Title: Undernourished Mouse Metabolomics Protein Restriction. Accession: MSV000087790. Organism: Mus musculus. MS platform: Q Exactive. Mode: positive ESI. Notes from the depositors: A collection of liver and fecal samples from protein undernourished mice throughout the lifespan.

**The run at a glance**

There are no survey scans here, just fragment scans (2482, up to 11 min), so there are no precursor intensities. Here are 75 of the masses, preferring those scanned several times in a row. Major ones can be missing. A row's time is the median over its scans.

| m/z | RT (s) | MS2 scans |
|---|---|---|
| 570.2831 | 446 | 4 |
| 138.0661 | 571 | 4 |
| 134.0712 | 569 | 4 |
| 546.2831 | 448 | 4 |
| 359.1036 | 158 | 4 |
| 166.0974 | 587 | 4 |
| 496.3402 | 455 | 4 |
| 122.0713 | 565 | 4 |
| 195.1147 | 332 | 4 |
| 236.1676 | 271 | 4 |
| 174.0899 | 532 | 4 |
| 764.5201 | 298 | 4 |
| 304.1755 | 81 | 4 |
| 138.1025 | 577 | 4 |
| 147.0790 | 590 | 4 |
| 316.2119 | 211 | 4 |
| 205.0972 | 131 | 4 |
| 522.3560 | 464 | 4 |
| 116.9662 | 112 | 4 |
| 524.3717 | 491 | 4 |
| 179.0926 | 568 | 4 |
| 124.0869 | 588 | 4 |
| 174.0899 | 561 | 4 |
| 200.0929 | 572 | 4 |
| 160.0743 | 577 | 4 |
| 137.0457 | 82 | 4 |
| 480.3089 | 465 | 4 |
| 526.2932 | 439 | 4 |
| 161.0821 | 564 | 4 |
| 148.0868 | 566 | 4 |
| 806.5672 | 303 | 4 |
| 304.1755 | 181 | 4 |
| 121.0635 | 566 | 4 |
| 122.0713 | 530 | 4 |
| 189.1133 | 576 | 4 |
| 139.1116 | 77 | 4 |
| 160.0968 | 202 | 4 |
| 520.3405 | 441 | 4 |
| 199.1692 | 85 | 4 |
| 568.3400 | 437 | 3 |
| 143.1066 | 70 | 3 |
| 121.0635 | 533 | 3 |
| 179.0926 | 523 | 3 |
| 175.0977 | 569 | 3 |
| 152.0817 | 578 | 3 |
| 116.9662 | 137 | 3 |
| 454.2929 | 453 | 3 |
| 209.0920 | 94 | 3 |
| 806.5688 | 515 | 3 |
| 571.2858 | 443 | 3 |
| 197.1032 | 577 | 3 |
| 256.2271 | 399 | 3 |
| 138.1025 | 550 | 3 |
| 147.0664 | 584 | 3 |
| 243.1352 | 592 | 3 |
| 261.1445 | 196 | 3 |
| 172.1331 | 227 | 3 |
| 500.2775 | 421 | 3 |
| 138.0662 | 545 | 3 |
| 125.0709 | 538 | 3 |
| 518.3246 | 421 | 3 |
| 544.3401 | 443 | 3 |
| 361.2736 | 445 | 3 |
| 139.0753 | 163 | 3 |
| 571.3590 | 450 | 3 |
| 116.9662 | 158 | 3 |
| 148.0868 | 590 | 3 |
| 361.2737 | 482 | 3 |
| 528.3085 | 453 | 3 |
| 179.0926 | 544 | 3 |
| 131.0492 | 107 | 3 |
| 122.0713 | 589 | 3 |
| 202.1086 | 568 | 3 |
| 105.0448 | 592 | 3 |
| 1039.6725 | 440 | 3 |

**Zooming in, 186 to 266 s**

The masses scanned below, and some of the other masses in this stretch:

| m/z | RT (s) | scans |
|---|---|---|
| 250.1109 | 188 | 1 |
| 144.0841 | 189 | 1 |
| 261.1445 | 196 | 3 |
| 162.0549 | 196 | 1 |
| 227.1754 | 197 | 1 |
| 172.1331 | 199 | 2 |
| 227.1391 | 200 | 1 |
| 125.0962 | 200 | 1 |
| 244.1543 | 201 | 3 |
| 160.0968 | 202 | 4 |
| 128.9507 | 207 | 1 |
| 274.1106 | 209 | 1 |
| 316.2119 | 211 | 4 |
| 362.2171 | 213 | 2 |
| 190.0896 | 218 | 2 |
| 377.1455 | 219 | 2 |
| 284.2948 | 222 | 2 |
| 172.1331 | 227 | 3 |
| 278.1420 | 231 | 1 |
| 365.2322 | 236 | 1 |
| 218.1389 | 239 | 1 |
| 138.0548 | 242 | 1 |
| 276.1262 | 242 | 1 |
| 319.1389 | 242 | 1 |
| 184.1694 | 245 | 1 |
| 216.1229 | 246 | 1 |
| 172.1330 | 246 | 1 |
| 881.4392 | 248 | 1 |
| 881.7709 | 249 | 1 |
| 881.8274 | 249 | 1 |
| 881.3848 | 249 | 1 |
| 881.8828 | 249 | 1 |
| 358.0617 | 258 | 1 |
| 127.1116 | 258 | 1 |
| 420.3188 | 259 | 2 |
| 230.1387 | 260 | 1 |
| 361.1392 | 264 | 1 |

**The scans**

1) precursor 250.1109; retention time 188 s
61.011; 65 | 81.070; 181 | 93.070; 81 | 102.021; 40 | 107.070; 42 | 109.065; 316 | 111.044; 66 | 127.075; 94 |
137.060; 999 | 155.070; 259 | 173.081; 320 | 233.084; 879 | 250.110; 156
Likely formula C10H16O4S ([M+NH4]+, ion C10H20NO4S+). Estimated probability 0.92.
Peak formulas, by exact mass:
  61.011: C2H5S+
  81.070: C6H9+
  93.070: C7H9+
  107.070: C4H11O3+
  109.065: C7H9O+
  111.044: C6H7O2+
  127.075: C7H11O2+
  137.060: C8H9O2+
  155.070: C8H11O3+
  173.081: C8H13O4+
  233.084: C10H17O4S+
  250.110: precursor

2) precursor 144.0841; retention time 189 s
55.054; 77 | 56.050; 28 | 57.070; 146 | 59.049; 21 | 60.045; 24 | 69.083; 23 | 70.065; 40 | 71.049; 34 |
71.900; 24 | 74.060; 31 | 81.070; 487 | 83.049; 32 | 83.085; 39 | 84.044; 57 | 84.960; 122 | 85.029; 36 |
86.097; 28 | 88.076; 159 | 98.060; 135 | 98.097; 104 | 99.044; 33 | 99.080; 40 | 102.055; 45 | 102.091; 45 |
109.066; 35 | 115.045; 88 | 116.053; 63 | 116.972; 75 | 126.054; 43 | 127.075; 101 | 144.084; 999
Likely formula C7H13NS ([M+H]+, ion C7H14NS+). Estimated probability 0.90.
Candidates for C7H13NS [M+H]+, with the chance of each:
  CCC1N=C(C)C(C)S1: 0.27
  3-propyl-5,6-dihydro-2H-thiazine, CCCC1=CCCSN1: 0.03
  other: 0.70
Peak formulas, by exact mass:
  55.054: C4H7+
  56.050: C3H6N+
  57.070: C4H9+
  70.065: C4H8N+
  81.070: C6H9+
  83.085: C6H11+
  86.097: C5H12N+
  98.097: C6H12N+
  116.053: C5H10NS+
  144.084: precursor

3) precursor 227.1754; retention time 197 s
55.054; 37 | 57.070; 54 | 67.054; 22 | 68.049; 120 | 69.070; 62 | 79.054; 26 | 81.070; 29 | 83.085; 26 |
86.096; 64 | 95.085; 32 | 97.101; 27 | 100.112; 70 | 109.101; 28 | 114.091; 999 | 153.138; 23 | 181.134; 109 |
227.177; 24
Composition C12H23N2O2+; not identified further. Estimated probability 0.99.
Peak formulas, by exact mass:
  57.070: C4H9+
  68.049: C4H6N+
  69.070: C5H9+
  86.096: C5H12N+
  100.112: C6H14N+
  114.091: C6H12NO+
  181.134: C10H17N2O+
  227.177: precursor

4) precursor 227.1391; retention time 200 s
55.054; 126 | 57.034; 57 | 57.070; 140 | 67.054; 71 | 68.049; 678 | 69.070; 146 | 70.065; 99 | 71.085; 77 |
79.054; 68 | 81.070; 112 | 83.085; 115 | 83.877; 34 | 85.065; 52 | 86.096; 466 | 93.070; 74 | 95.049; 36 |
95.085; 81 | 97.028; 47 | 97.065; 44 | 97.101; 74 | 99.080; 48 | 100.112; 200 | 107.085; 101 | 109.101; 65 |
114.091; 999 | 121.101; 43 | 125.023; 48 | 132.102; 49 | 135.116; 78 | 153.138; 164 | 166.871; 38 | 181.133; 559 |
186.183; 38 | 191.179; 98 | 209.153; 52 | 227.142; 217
Likely formula C11H18N2O3 ([M+H]+, ion C11H19N2O3+). Estimated probability 0.77.
Candidates for C11H18N2O3 [M+H]+, with the chance of each:
  CCC(C)C(NC(=O)C1CC=CN1)C(=O)O (in silico): 0.08
  CC(C)CC(NC(=O)C1CC=CN1)C(=O)O (in silico): 0.04
  CC(C)CC1N=C(O)C2CCC(O)N2C1=O: 0.04
  other: 0.84
Peak formulas, by exact mass:
  55.054: C4H7+
  57.034: C3H5O+
  57.070: C4H9+
  67.054: C5H7+
  68.049: C4H6N+
  69.070: C5H9+
  70.065: C4H8N+
  71.085: C5H11+
  79.054: C6H7+
  81.070: C6H9+
  83.085: C6H11+
  85.065: C5H9O+
  86.096: C5H12N+
  93.070: C7H9+
  95.085: C7H11+
  97.028: C5H5O2+
  97.065: C6H9O+
  97.101: C7H13+
  99.080: C6H11O+
  100.112: C6H14N+
  107.085: C8H11+
  109.101: C8H13+
  114.091: C6H12NO+
  121.101: C9H13+
  125.023: C6H5O3+
  132.102: C6H14NO2+
  135.116: C10H15+
  153.138: C9H17N2+
  181.133: C10H17N2O+

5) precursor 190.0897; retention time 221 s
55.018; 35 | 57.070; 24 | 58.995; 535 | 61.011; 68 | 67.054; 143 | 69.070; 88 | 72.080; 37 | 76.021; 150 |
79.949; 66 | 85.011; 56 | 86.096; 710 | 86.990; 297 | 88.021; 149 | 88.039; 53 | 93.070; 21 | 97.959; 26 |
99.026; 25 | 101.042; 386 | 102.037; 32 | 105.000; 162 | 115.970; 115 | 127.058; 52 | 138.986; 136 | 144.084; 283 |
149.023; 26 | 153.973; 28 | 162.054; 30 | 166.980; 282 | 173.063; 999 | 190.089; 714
Tentatively 2-(2-methylpropyl)-1,3-thiazolidine-4-carboxylic acid, CC(C)CC1NC(C(=O)O)CS1 (C8H15NO2S, [M+H]+). Estimated probability 0.64.
Candidates for C8H15NO2S [M+H]+, with the chance of each:
  2-(2-methylpropyl)-1,3-thiazolidine-4-carboxylic acid, CC(C)CC1NC(C(=O)O)CS1: 0.64
  2-butan-2-yl-1,3-thiazolidine-4-carboxylic acid, CCC(C)C1NC(C(=O)O)CS1: 0.05
  other: 0.31
Peak formulas, by exact mass:
  58.995: C2H3S+
  61.011: C2H5S+
  67.054: C5H7+
  69.070: C5H9+
  76.021: C2H6NS+
  85.011: C4H5S+
  86.096: C5H12N+
  86.990: C3H3OS+
  88.021: C3H6NS+
  88.039: C3H6NO2+
  101.042: C5H9S+
  105.000: C3H5O2S+
  127.058: C7H11S+
  144.084: C7H14NS+
  173.063: C8H13O2S+
  190.089: precursor

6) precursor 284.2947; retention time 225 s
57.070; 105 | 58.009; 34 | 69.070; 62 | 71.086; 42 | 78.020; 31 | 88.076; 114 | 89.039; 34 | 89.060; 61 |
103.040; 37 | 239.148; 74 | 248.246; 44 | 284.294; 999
Composition C18H38NO+; not identified further. Estimated probability 0.97.
Candidates for C18H37NO [M+H]+, with the chance of each:
  4-tetradecylmorpholine, CCCCCCCCCCCCCCN1CCOCC1: 0.15
  other: 0.85
Peak formulas, by exact mass:
  57.070: C4H9+
  69.070: C5H9+
  71.086: C5H11+
  88.076: C4H10NO+
  284.294: precursor

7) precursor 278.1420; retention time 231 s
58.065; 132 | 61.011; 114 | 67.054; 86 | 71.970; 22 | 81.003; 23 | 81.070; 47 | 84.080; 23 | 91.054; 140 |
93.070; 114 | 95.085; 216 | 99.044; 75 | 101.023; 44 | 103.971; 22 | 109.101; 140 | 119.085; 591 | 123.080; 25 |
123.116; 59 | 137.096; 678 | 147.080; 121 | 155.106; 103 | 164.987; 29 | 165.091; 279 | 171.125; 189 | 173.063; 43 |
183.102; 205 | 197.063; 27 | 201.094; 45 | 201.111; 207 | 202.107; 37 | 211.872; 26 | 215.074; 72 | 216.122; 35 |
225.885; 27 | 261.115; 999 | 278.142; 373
Likely formula C12H20O4S ([M+NH4]+, ion C12H24NO4S+). Estimated probability 0.95.
Peak formulas, by exact mass:
  61.011: C2H5S+
  67.054: C5H7+
  81.070: C6H9+
  91.054: C7H7+
  93.070: C7H9+
  95.085: C7H11+
  99.044: C5H7O2+
  101.023: C4H5O3+
  109.101: C8H13+
  119.085: C9H11+
  123.116: C9H15+
  137.096: C9H13O+
  147.080: C10H11O+
  155.106: C9H15O2+
  165.091: C10H13O2+
  173.063: C8H13O2S+
  183.102: C10H15O3+
  201.094: C10H17O2S+
  201.111: C10H17O4+
  215.074: C10H15O3S+
  261.115: C12H21O4S+
  278.142: precursor

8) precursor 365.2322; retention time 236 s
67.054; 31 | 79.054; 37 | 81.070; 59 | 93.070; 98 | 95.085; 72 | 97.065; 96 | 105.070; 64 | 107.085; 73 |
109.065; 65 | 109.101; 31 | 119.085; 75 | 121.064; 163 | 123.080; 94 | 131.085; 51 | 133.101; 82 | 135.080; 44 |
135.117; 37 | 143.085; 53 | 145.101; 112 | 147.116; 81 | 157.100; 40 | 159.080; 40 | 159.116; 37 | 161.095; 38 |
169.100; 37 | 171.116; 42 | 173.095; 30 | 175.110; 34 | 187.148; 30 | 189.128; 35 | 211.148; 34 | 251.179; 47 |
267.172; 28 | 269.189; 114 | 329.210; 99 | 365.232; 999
Composition C21H33O5+; not identified further. Estimated probability 1.00. Class: Steroids and steroid derivatives.
Peak formulas, by exact mass:
  67.054: C5H7+
  79.054: C6H7+
  81.070: C6H9+
  93.070: C7H9+
  95.085: C7H11+
  97.065: C6H9O+
  105.070: C8H9+
  107.085: C8H11+
  109.065: C7H9O+
  109.101: C8H13+
  119.085: C9H11+
  121.064: C8H9O+
  123.080: C8H11O+
  131.085: C10H11+
  133.101: C10H13+
  135.080: C9H11O+
  135.117: C10H15+
  143.085: C11H11+
  145.101: C11H13+
  147.116: C11H15+
  157.100: C12H13+
  159.080: C11H11O+
  159.116: C12H15+
  169.100: C13H13+
  171.116: C13H15+
  173.095: C12H13O+
  187.148: C14H19+
  189.128: C13H17O+
  251.179: C19H23+
  269.189: C19H25O+
  329.210: C21H29O3+
  365.232: precursor

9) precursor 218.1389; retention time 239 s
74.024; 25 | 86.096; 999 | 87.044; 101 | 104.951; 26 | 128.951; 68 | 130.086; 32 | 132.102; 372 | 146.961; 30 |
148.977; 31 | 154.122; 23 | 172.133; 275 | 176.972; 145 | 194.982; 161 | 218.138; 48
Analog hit: 3-hydroxybutyroyl 2-aminopentanoic acid | CCCC(NC(=O)CC(C)O)C(=O)O | [M+H]+ | delta +14.0157 | +CH2. Ion C10H20NO4+, neutral C10H19NO4. Likely change: one more CH2 (methylated form or homolog). The formula is firmer than the structure.
Peak formulas, by exact mass:
  74.024: C2H4NO2+
  86.096: C5H12N+
  87.044: C4H7O2+
  130.086: C6H12NO2+
  132.102: C6H14NO2+
  154.122: C9H16NO+
  172.133: C9H18NO2+
  218.138: precursor

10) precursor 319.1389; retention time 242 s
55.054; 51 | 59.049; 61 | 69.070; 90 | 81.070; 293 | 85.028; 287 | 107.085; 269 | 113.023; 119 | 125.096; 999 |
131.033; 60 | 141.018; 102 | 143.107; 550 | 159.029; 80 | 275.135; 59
Composition C14H23O8+; not identified further. Estimated probability 0.99.
Peak formulas, by exact mass:
  55.054: C4H7+
  59.049: C3H7O+
  69.070: C5H9+
  81.070: C6H9+
  85.028: C4H5O2+
  107.085: C8H11+
  113.023: C5H5O3+
  125.096: C8H13O+
  131.033: C5H7O4+
  141.018: C6H5O4+
  143.107: C8H15O2+
  159.029: C6H7O5+

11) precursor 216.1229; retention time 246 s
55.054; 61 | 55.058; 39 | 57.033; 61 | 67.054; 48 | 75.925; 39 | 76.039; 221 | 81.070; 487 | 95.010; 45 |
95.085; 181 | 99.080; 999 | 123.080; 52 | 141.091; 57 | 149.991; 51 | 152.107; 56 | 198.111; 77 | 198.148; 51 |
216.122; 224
Likely formula C10H17NO4 ([M+H]+, ion C10H18NO4+). Estimated probability 0.94. Class: Carboxylic acids and derivatives.
Candidates for C10H17NO4 [M+H]+, with the chance of each:
  CC1CCCC(CC(=O)NCC(=O)O)O1 (in silico): 0.15
  other: 0.85
Peak formulas, by exact mass:
  55.054: C4H7+
  57.033: C3H5O+
  67.054: C5H7+
  76.039: C2H6NO2+
  81.070: C6H9+
  95.085: C7H11+
  99.080: C6H11O+
  123.080: C8H11O+
  141.091: C8H13O2+
  152.107: C9H14NO+
  198.111: C10H16NO3+
  216.122: precursor

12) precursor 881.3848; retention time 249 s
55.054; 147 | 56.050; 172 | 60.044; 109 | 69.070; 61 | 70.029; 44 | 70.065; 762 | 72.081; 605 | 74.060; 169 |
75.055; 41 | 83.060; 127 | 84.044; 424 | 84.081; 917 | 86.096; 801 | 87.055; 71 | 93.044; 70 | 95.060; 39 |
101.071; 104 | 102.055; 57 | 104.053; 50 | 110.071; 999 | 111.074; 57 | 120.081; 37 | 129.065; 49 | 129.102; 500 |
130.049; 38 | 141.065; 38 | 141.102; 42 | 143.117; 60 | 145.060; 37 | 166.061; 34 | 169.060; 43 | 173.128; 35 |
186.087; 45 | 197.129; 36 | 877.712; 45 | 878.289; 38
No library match. Formula: undetermined. Small ions: 143.117 C7H15N2O+, 129.102 C6H13N2O+, 110.071 C5H8N3+, 102.055 C4H8NO2+, 101.071 C4H9N2O+, 93.044 C5H5N2+, 87.055 C3H7N2O+, 86.096 C5H12N+, 84.081 C5H10N+, 84.044 C4H6NO+, 83.060 C4H7N2+, 74.060 C3H8NO+, 72.081 C4H10N+, 70.065 C4H8N+, 69.070 C5H9+, 60.044 C2H6NO+, 56.050 C3H6N+, 55.054 C4H7+. Possible markers: 110.071 (histidine immonium), 86.096 (leucine or isoleucine immonium), 84.081 (lysine or pipecolate immonium).

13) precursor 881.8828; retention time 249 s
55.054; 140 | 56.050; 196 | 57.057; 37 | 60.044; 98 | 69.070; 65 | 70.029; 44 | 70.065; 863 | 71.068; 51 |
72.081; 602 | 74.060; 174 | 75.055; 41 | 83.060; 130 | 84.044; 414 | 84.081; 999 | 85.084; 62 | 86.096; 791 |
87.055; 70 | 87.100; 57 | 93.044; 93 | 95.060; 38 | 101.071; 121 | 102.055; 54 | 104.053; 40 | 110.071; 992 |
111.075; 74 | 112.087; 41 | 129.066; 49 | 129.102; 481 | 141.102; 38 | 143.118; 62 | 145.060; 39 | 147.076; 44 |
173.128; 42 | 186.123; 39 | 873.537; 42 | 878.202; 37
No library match. Formula: undetermined. Small ions: 143.118 C7H15N2O+, 129.102 C6H13N2O+, 110.071 C5H8N3+, 102.055 C4H8NO2+, 101.071 C4H9N2O+, 93.044 C5H5N2+, 87.055 C3H7N2O+, 86.096 C5H12N+, 84.081 C5H10N+, 84.044 C4H6NO+, 83.060 C4H7N2+, 74.060 C3H8NO+, 72.081 C4H10N+, 70.065 C4H8N+, 69.070 C5H9+, 60.044 C2H6NO+, 56.050 C3H6N+, 55.054 C4H7+. Possible markers: 110.071 (histidine immonium), 86.096 (leucine or isoleucine immonium), 84.081 (lysine or pipecolate immonium).

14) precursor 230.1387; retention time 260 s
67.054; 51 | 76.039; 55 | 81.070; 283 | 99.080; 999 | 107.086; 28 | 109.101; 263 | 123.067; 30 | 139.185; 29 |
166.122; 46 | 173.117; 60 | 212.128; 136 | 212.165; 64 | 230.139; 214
Composition C11H20NO4+; not identified further. Estimated probability 1.00.
Peak formulas, by exact mass:
  67.054: C5H7+
  76.039: C2H6NO2+
  81.070: C6H9+
  99.080: C6H11O+
  109.101: C8H13+
  166.122: C10H16NO+
  173.117: C9H17O3+
  212.128: C11H18NO3+
  230.139: precursor

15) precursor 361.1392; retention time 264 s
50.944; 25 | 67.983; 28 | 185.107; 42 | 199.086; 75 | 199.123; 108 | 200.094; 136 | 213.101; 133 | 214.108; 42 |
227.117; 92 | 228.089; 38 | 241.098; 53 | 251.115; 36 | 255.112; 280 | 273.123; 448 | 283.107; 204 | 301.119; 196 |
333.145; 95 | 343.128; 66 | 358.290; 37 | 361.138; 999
Likely formula C18H20N2O6 ([M+H]+, ion C18H21N2O6+). Estimated probability 0.94.
Candidates for C18H20N2O6 [M+H]+, with the chance of each:
  CC1=C(CCC(=O)O)C(=Cc2[nH]c(C=O)c(C)c2CCC(=O)O)NC1=O (in silico): 0.09
  Cc1c(-c2[nH]c(C=O)c(CCC(=O)O)c2C)[nH]c(C=O)c1CCC(=O)O (in silico): 0.03
  Cc1c(C=O)[nH]c(-c2[nH]c(C=O)c(C)c2CCC(=O)O)c1CCC(=O)O (in silico): 0.03
  other: 0.85
Peak formulas, by exact mass:
  185.107: C12H13N2+
  199.086: C12H11N2O+
  199.123: C13H15N2+
  200.094: C12H12N2O+•
  227.117: C14H15N2O+
  241.098: C14H13N2O2+
  255.112: C15H15N2O2+
  273.123: C15H17N2O3+
  283.107: C16H15N2O3+
  301.119: C16H17N2O4+
  333.145: C17H21N2O5+
  343.128: C18H19N2O5+
  361.138: precursor

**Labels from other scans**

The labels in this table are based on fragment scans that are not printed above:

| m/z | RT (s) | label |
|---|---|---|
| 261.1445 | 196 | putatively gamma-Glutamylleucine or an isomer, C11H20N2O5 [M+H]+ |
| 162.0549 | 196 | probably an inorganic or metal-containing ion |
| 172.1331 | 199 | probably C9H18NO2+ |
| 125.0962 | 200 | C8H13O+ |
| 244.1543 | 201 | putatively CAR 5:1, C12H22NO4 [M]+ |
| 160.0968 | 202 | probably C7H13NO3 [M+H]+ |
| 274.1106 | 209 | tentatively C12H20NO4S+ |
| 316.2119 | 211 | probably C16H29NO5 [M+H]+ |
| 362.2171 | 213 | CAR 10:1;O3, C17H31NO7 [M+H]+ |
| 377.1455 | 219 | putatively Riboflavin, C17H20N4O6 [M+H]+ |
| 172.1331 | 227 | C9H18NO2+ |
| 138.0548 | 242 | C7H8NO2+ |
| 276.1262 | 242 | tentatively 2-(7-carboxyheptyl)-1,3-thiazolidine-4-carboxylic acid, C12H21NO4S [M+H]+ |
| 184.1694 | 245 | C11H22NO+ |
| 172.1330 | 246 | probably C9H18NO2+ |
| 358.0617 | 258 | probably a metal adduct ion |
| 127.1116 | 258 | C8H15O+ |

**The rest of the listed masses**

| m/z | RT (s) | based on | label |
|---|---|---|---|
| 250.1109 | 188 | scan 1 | probably C10H16O4S [M+NH4]+ |
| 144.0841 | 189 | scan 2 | probably C7H13NS [M+H]+ |
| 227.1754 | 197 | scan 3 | C12H23N2O2+ |
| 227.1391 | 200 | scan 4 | probably C11H18N2O3 [M+H]+ |
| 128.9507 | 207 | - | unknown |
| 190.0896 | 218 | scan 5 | tentatively 2-(2-methylpropyl)-1,3-thiazolidine-4-carboxylic acid, C8H15NO2S [M+H]+ |
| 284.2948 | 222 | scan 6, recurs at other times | C18H38NO+ (perhaps background, or a peak's tail) |
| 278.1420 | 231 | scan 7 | probably C12H20O4S [M+NH4]+ |
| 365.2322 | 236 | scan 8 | C21H33O5+ |
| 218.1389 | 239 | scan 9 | probably C10H19NO4 [M+H]+ |
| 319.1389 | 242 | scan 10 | C14H23O8+ |
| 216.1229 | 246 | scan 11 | probably C10H17NO4 [M+H]+ |
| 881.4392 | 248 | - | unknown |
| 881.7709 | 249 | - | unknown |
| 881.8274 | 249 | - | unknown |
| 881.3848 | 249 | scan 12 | unknown |
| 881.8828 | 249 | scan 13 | unknown |
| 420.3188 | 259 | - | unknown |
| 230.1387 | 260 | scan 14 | C11H20NO4+ |
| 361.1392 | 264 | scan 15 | probably C18H20N2O6 [M+H]+ |